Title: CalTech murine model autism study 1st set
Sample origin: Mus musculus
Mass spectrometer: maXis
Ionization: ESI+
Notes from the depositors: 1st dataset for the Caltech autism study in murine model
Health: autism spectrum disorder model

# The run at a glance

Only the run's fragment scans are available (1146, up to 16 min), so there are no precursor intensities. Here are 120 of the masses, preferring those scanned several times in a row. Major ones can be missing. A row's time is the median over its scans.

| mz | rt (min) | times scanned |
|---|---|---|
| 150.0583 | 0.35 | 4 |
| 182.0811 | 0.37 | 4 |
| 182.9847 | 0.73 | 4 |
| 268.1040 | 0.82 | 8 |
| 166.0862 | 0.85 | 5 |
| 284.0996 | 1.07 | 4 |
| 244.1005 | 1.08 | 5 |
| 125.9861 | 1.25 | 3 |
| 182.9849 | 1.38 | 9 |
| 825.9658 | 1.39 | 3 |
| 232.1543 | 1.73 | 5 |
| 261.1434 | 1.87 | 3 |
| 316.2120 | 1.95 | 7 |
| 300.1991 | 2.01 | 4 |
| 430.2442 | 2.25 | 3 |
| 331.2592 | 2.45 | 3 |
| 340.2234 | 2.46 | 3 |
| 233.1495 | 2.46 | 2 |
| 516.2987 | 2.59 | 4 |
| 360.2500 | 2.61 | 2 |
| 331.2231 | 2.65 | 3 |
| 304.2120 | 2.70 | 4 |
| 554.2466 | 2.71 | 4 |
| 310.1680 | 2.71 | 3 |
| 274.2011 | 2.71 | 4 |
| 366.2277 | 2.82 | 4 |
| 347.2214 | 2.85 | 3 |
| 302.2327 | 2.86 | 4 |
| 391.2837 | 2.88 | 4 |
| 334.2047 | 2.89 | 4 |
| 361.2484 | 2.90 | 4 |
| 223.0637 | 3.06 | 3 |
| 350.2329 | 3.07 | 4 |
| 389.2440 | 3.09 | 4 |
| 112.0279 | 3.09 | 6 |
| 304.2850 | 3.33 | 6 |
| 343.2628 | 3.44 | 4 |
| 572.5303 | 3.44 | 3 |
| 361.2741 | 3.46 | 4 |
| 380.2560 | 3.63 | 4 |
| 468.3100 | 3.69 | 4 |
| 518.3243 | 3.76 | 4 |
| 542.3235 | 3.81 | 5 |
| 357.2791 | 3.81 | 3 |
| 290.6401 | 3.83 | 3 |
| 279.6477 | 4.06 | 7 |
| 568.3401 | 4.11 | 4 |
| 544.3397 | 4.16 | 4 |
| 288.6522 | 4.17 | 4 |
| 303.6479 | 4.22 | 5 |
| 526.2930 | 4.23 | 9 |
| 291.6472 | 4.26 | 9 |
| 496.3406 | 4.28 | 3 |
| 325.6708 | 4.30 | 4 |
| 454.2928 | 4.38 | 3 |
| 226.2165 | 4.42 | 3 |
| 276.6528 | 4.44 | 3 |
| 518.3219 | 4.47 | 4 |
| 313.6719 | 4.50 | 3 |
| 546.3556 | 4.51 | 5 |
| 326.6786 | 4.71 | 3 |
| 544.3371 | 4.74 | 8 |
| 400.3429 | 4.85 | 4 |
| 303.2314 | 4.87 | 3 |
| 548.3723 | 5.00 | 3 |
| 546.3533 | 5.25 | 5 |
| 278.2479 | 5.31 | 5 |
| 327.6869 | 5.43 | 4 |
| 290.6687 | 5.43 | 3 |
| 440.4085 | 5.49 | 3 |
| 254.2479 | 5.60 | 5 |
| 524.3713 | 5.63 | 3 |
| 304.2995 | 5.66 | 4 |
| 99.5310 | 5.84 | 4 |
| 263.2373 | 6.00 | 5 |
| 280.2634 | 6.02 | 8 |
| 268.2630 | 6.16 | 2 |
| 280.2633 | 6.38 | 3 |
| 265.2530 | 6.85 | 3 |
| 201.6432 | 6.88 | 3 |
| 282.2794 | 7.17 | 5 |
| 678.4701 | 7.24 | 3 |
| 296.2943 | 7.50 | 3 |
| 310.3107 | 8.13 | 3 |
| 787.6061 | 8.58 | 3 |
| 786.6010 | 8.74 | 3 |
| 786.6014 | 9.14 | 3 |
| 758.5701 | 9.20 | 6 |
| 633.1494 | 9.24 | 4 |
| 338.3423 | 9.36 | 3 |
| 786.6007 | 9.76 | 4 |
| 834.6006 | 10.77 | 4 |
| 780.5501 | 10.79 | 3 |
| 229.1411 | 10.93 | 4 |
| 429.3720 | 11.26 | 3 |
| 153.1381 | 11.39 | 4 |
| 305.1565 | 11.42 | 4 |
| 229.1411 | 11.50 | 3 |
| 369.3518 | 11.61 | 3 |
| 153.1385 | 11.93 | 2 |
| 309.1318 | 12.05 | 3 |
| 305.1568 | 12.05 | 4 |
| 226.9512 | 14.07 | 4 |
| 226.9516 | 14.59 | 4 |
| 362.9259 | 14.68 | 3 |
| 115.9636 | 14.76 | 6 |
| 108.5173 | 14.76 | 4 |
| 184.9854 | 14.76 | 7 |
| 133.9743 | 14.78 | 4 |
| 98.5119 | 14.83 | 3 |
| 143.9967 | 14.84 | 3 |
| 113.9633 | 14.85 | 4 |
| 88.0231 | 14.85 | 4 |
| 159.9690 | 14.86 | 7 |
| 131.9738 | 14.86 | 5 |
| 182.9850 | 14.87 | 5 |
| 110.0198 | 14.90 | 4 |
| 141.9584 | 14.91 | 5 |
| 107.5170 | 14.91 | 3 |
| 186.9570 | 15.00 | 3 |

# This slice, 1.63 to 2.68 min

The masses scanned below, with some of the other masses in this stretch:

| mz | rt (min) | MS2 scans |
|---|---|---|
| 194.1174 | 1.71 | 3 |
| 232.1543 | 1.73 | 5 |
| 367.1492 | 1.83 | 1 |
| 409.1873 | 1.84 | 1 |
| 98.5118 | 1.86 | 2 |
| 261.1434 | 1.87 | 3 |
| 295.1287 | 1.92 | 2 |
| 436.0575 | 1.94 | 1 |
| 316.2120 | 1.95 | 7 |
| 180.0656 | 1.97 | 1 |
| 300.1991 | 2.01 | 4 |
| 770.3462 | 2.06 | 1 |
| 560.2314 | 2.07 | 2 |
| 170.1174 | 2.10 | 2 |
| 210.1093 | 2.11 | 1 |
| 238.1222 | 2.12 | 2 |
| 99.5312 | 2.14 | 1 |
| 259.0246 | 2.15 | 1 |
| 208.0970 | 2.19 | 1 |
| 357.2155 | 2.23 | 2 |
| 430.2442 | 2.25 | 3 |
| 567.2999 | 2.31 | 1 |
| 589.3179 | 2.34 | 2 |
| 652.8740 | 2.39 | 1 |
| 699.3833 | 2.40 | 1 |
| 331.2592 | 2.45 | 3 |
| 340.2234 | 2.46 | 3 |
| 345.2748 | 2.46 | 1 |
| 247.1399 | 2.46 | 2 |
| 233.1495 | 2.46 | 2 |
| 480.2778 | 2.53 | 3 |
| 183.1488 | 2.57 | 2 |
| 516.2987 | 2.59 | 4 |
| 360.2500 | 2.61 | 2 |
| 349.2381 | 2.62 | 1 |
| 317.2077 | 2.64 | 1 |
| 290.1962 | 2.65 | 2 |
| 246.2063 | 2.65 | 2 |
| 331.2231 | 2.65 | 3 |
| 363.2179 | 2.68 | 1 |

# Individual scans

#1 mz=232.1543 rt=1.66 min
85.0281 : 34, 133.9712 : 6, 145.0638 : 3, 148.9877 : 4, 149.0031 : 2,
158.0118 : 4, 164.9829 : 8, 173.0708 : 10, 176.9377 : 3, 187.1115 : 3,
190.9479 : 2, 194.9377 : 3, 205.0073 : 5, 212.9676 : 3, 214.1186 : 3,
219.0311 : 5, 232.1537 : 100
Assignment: Best ion formula, uncertain: C11H22NO4+.

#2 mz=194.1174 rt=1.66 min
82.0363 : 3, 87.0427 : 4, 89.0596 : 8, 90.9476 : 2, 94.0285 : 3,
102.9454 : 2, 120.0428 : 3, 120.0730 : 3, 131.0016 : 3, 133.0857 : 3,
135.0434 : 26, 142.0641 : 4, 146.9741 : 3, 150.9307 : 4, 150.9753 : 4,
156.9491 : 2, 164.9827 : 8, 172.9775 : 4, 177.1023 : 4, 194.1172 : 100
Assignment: Likely formula C11H15NO2 ([M+H]+, ion C11H16NO2+).

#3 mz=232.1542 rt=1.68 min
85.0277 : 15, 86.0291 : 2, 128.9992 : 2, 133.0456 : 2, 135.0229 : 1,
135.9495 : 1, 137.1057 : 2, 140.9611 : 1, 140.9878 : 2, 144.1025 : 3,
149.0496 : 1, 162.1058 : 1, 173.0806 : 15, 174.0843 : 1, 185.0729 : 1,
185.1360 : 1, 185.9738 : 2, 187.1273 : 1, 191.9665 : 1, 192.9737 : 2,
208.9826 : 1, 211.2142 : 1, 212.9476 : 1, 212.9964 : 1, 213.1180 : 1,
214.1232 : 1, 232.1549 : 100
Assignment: CAR 4:0, C11H21NO4, [M+H]+; acylcarnitine by its class-specific fragments. The spectrum gives chain length, not branching or attachment site.

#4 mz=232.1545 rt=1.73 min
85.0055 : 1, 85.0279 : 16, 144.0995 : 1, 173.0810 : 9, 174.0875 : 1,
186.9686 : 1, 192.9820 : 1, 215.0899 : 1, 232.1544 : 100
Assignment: Fragments: 173.0810 C8H13O4+, 85.0279 C4H5O2+. Composition C11H22NO4+; not identified further. Confidence 1.00.

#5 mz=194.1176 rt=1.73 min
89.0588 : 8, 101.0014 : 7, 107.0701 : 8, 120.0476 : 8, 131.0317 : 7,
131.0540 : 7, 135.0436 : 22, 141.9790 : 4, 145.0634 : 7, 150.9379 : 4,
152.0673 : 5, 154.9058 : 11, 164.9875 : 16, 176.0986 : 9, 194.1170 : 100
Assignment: Peaks explained: 145.0634 C10H9O+, 135.0436 C8H7O2+. Best ion formula, uncertain: C11H16NO2+.

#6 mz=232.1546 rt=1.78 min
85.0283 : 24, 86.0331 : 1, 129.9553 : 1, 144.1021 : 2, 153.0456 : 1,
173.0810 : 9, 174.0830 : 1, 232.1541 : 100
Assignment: Losses: C3H9N (trimethylamine) to 173.0810. Characteristic ions: 85.0283 acylcarnitine marker. [M+H]+ of CAR 4:0, C11H21NO4; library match, given at the level the spectrum supports. The spectrum gives chain length, not branching or attachment site. Compound class: acylcarnitine.

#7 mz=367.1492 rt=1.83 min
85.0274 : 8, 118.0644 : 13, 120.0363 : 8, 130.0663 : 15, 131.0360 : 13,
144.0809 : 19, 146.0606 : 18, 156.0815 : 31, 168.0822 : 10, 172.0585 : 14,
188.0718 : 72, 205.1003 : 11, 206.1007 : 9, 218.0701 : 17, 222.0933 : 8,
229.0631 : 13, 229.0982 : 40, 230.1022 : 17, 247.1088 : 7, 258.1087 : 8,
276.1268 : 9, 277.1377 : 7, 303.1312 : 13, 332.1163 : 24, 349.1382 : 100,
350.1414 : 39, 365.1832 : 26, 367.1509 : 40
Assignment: Likely formula C17H22N2O7 ([M+H]+, ion C17H23N2O7+). Confidence 0.80.
Ranked candidates for C17H22N2O7 [M+H]+: 1-beta-D-Glucopyranosyl-L-tryptophan, NC(Cc1cn(C2OC(CO)C(O)C(O)C2O)c2ccccc12)C(=O)O: 0.39; N-(1-Deoxy-1-fructosyl)tryptophan, O=C(O)C(Cc1c[nH]c2ccccc12)NCC1(O)OC(CO)C(O)C1O: 0.05; something else: 0.56

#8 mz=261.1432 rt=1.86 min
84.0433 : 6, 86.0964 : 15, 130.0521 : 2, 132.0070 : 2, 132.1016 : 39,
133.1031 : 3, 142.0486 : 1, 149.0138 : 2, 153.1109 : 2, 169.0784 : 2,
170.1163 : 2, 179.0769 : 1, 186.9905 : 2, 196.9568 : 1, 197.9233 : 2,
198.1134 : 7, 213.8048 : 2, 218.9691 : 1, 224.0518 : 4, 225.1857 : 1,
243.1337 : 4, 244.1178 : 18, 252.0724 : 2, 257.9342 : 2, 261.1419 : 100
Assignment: Likely formula C11H20N2O5 ([M+H]+, ion C11H21N2O5+). Confidence 0.94. Class: Carboxylic acids and derivatives.

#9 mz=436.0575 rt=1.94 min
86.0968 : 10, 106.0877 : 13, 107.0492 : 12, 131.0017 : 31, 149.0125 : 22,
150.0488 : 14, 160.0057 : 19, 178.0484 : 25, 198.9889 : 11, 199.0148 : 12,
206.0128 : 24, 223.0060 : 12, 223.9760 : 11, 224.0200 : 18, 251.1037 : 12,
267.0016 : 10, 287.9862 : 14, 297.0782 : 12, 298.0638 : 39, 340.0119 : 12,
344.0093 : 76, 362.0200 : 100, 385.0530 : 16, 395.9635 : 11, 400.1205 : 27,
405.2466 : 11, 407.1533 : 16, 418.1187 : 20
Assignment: Formula candidates: C19H13F3N3O4S+ 0.47. By mass alone: 86.0968 C5H12N+.

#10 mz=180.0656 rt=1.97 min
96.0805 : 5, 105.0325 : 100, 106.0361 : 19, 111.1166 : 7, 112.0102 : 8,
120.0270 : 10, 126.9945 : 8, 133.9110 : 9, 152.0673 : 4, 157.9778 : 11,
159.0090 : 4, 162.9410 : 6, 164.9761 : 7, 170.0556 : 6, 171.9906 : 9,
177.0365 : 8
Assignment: Composition C9H10NO3+; not identified further. This scan alone may not settle the call. Confidence 0.97.

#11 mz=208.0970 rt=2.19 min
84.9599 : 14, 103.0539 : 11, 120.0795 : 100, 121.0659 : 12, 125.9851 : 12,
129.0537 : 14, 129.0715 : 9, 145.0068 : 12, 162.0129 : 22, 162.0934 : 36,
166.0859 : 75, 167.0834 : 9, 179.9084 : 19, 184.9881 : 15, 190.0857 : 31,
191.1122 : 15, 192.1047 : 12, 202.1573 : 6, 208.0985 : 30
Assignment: Peaks explained: 190.0857 C11H12NO2+, 166.0859 C9H12NO2+, 120.0795 C8H10N+. [M+H]+ of C11H13NO3, probably N-acetylphenylalanine, CC(=O)NC(Cc1ccccc1)C(=O)O. Confidence 0.86. Class: Carboxylic acids and derivatives.
Ranked candidates for C11H13NO3 [M+H]+: N-acetylphenylalanine, CC(=O)NC(Cc1ccccc1)C(=O)O: 0.86; something else: 0.14

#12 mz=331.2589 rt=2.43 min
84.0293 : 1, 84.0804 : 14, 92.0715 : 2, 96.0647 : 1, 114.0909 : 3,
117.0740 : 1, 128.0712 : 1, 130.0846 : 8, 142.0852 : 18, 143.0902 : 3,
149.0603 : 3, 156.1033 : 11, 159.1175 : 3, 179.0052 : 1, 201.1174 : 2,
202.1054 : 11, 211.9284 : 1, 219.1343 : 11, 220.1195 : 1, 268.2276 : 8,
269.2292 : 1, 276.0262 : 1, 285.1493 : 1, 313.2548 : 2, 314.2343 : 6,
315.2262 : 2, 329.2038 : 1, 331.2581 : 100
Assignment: Fragments: 314.2343 C17H32NO4+, 268.2276 C16H30NO2+, 219.1343 C9H19N2O4+, 159.1175 C12H15+, 142.0852 C7H12NO2+, 84.0804 C5H10N+. Likely formula C17H34N2O4 ([M+H]+, ion C17H35N2O4+). Confidence 0.95.

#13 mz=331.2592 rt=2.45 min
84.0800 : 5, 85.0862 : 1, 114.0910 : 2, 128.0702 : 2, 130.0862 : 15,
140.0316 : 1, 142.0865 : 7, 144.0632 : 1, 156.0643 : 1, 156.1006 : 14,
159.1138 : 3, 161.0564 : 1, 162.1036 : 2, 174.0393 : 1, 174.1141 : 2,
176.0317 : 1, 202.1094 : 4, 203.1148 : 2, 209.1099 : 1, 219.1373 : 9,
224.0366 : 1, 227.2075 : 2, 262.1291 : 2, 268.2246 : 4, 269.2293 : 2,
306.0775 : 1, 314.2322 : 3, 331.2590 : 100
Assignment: Assigned ions: 314.2322 C17H32NO4+, 268.2246 C16H30NO2+, 156.1006 C8H14NO2+, 142.0865 C7H12NO2+, 130.0862 C6H12NO2+, 84.0800 C5H10N+. Likely formula C17H34N2O4 ([M+H]+, ion C17H35N2O4+). Confidence 0.94. Class: Carboxylic acids and derivatives.

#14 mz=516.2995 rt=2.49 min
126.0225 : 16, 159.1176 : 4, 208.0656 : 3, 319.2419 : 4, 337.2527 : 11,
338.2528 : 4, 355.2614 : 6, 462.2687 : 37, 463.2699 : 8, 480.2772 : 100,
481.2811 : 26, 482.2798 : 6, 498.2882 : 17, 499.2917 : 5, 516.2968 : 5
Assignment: Assigned ions: 498.2882 C26H44NO6S+, 480.2772 C26H42NO5S+, 462.2687 C26H40NO4S+. Neutral formula C26H45NO7S ([M+H]+); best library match taurohyocholic acid, SMILES CC(CCC(=O)NCCS(=O)(=O)O)C1CCC2C3C(O)C(O)C4CC(O)CCC4(C)C3CCC12C. Regioisomers cannot be ruled out by MS2. Compound class: Lipids and lipid-like molecules > Steroids and steroid derivatives.

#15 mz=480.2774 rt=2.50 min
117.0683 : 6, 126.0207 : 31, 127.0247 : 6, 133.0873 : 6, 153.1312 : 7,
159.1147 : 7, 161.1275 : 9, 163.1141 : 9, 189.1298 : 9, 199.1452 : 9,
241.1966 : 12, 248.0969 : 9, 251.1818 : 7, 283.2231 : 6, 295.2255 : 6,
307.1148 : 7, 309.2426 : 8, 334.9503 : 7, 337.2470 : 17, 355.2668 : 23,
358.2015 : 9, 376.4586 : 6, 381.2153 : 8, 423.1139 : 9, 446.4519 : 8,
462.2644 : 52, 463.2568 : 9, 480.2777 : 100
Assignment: Comes out with scan 14, and together they fit one molecule, C26H45NO7S, as [M+H]+ there and [M+H-2H2O]+ here. That would make the ion C26H42NO5S+.

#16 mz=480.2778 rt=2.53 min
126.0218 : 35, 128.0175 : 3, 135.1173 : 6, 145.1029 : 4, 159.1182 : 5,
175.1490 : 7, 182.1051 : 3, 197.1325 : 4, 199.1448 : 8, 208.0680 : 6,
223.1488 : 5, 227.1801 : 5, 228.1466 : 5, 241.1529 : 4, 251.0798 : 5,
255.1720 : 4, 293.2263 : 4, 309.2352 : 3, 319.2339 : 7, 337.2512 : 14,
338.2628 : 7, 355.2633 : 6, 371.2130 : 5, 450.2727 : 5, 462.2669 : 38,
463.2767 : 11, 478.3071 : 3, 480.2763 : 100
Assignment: Comes out with scan 14, and the two masses fit one molecule, C26H45NO7S, as [M+H]+ there and [M+H-2H2O]+ here. The ion is then C26H42NO5S+.

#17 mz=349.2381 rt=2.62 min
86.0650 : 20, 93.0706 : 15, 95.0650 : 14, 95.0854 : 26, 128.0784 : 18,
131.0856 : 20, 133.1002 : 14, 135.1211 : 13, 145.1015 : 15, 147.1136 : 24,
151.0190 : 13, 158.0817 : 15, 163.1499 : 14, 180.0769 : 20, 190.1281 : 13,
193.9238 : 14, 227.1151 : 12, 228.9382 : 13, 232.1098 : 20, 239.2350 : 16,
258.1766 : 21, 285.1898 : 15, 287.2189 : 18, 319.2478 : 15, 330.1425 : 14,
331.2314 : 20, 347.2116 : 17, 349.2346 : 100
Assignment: Best ion formula, uncertain: C21H33O4+. Some main peaks are unassigned, so the spectrum may be mixed.

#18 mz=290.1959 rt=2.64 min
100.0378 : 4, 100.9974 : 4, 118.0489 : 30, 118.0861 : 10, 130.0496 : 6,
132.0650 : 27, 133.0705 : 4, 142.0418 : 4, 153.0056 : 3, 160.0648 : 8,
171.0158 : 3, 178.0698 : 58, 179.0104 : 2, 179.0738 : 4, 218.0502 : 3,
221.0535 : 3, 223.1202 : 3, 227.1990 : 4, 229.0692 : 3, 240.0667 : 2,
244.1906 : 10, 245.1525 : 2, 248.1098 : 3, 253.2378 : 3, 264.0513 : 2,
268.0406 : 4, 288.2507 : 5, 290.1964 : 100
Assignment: Likely formula C14H27NO5 ([M+H]+, ion C14H28NO5+). Confidence 0.93.

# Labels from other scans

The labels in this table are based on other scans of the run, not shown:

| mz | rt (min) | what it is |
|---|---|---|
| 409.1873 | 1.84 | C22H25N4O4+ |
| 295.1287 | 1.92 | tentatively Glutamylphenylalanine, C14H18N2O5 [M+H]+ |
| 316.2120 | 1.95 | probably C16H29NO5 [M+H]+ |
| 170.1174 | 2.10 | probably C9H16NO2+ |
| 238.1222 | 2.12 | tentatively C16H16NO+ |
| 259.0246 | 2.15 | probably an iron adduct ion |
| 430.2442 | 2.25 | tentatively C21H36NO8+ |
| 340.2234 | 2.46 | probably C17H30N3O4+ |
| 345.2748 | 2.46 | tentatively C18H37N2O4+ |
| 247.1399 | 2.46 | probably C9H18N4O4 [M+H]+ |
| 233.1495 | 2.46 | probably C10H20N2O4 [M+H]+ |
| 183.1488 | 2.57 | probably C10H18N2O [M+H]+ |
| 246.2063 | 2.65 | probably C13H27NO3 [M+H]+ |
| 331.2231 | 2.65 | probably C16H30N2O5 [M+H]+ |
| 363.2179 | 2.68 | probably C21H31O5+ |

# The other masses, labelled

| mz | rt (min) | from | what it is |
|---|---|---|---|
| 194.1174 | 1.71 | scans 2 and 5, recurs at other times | probably C11H15NO2 [M+H]+ (perhaps background, or a peak's tail) |
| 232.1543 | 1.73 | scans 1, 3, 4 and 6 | CAR 4:0, C11H21NO4 [M+H]+ |
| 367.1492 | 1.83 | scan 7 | probably C17H22N2O7 [M+H]+ |
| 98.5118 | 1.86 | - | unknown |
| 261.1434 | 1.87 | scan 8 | probably C11H20N2O5 [M+H]+ |
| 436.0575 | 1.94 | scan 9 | unknown |
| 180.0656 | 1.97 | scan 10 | probably C9H10NO3+ |
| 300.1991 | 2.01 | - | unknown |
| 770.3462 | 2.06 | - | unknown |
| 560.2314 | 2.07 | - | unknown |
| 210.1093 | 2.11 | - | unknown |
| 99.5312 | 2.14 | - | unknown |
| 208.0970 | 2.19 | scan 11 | likely N-acetylphenylalanine, C11H13NO3 [M+H]+ |
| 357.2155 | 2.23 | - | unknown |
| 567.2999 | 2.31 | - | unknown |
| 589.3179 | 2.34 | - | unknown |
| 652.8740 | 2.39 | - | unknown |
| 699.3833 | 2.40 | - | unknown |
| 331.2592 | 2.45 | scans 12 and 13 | probably C17H34N2O4 [M+H]+ |
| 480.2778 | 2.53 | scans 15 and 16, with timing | probably [M+H-2H2O]+ of the molecule that gives 516.2987 (putatively taurohyocholic acid) |
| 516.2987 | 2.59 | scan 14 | putatively taurohyocholic acid, C26H45NO7S [M+H]+ |
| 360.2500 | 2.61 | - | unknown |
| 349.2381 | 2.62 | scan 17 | tentatively C21H33O4+ (the spectrum may be mixed) |
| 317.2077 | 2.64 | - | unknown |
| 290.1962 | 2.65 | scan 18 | probably C14H27NO5 [M+H]+ |

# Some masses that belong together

- At 2.59 min, 2 masses probably come from one molecule, putatively taurohyocholic acid (C26H45NO7S): 516.2987 [M+H]+ and 480.2778 [M+H-2H2O]+.